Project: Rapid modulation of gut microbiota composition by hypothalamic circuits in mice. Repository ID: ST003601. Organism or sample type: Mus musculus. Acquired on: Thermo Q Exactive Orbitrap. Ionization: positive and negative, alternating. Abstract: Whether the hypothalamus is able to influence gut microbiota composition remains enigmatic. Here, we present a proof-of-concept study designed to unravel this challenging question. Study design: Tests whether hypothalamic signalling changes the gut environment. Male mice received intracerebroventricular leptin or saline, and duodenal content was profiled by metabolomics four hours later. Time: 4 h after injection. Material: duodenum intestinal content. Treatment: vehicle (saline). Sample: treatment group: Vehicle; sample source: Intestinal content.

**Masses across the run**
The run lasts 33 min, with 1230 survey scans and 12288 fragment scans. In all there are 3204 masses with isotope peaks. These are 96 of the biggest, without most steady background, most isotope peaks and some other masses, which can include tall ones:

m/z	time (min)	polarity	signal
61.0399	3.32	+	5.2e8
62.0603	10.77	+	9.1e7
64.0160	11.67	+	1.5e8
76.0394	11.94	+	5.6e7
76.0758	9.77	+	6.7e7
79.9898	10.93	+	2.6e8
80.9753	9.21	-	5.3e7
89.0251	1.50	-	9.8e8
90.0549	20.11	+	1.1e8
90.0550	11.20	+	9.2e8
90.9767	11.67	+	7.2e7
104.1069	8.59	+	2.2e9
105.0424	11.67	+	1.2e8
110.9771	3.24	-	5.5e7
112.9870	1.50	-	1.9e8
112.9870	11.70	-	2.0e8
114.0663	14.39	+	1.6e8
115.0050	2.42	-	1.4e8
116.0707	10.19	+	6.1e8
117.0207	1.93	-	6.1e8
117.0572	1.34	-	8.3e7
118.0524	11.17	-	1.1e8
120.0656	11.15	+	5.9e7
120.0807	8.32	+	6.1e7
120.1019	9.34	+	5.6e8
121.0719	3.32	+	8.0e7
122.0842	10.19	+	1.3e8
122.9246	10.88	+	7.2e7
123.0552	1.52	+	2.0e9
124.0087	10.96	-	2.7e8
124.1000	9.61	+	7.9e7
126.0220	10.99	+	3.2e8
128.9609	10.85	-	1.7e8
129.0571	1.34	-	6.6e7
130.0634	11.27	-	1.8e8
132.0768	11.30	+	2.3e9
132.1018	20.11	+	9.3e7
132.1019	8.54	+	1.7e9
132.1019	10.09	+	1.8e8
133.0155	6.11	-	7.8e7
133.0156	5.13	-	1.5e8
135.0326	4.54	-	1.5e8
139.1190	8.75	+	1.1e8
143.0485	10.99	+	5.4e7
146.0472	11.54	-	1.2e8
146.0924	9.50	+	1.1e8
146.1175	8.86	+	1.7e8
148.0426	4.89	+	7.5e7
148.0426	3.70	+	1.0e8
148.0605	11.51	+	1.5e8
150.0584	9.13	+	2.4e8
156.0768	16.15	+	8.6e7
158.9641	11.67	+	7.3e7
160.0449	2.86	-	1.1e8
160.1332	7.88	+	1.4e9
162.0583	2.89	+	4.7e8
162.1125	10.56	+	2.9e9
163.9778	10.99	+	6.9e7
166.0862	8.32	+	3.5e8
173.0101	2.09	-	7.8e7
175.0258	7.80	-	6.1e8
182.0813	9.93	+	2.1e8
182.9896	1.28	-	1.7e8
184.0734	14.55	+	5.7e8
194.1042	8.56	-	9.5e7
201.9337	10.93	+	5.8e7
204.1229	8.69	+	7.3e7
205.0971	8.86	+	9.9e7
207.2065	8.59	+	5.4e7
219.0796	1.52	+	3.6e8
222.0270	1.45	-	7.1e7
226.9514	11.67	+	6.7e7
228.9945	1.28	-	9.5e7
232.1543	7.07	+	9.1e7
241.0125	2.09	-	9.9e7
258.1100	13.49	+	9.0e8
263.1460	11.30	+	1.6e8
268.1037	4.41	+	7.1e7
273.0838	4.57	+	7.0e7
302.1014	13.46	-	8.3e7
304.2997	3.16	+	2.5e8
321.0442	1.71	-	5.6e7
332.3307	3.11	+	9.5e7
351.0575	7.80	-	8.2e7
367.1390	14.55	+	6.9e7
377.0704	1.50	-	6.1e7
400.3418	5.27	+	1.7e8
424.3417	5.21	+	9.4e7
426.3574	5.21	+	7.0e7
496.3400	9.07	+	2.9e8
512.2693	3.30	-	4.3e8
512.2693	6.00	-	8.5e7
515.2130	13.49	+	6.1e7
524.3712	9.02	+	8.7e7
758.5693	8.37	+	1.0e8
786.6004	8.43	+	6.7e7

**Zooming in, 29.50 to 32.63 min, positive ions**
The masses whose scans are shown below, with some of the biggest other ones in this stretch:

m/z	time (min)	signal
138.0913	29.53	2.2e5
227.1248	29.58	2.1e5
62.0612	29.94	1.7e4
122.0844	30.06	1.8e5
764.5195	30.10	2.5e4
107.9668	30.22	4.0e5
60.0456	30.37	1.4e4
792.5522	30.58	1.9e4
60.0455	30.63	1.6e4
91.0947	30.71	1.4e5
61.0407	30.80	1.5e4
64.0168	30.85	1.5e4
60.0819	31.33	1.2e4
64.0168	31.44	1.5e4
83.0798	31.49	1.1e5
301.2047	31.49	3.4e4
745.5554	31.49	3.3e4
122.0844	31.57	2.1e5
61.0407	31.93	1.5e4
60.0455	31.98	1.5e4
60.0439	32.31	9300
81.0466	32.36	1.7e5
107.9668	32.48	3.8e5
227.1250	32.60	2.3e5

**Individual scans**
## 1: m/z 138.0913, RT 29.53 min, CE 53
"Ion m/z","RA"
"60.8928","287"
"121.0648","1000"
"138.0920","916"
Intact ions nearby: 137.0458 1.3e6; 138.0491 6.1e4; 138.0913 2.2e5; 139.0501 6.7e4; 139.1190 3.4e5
Composition C8H12NO+; not identified further. A better scan would help confirm this. Confidence 0.98.
Annotated peaks:
- 121.0648 C8H9O+ (NH3 lost)
- 138.0920 precursor

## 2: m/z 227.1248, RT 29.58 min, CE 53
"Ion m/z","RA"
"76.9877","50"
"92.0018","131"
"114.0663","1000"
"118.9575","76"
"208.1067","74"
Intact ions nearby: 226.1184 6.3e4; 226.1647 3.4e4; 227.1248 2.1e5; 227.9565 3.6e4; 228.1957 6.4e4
Best ion formula, uncertain: C8H15N6O2+. This ion alone may not settle the call. Confidence 0.74.
Annotated peaks:
- 114.0663 C4H8N3O+ (C4H7N3O lost)

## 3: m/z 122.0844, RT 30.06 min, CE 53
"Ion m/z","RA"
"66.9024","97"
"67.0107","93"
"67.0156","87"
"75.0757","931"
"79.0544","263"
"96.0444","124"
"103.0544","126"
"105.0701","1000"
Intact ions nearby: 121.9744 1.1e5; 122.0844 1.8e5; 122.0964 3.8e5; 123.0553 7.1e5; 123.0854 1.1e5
Low-mass fragments fit 79.0544 C6H7+. The spectrum may be mixed.

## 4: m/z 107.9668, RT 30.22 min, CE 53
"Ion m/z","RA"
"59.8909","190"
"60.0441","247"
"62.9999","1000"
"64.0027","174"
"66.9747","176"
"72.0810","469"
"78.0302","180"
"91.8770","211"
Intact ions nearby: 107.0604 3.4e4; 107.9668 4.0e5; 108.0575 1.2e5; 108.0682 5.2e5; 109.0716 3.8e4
Unknown. The spectrum may be mixed.

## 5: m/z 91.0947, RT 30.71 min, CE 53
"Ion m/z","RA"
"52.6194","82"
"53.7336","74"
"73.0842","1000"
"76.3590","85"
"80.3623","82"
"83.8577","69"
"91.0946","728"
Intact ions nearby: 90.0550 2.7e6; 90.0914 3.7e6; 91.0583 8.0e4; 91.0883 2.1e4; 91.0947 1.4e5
Composition C4H12NO+; not identified further. The selected precursor is its M+1 isotope peak.

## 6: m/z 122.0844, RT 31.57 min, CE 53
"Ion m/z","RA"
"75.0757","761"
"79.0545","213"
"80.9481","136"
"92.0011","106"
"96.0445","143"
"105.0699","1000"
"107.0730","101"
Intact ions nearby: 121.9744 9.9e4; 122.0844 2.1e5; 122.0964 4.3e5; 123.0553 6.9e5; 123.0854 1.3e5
Low-mass fragments fit 79.0545 C6H7+. The spectrum may be mixed.

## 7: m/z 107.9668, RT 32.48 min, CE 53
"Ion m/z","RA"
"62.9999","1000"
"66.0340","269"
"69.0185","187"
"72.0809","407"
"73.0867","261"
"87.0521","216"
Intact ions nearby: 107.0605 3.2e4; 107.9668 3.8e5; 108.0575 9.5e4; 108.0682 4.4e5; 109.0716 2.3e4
No annotation. The spectrum may be mixed.

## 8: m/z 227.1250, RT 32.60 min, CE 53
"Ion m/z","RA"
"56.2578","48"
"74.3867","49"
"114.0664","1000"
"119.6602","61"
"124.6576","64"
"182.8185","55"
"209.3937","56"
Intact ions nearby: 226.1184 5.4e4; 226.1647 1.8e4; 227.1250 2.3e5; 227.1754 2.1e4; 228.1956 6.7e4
Composition C8H15N6O2+; not identified further. A better scan would help confirm this. Confidence 0.96.
Annotated peaks:
- 114.0664 C4H8N3O+ (C4H7N3O lost)

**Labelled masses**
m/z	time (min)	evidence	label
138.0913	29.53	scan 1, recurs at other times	probably C8H12NO+ (perhaps background, or a peak's tail)
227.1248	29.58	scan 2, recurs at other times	tentatively C8H15N6O2+ (perhaps background, or a peak's tail)
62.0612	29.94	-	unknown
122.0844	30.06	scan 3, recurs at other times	unknown (perhaps background, or a peak's tail)
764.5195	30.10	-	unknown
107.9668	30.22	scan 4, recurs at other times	unknown (perhaps background, or a peak's tail)
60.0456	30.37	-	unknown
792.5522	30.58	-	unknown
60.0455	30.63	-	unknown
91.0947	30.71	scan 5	perhaps an isotope peak of C4H12NO+
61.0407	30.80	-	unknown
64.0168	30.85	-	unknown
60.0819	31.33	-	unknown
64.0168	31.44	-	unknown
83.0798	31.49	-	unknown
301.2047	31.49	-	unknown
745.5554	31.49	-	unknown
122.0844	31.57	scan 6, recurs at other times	unknown (perhaps background, or a peak's tail)
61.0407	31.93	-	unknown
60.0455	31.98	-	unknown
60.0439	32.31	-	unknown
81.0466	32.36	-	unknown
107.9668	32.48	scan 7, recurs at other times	unknown (perhaps background, or a peak's tail)
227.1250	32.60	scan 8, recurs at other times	probably C8H15N6O2+ (perhaps background, or a peak's tail)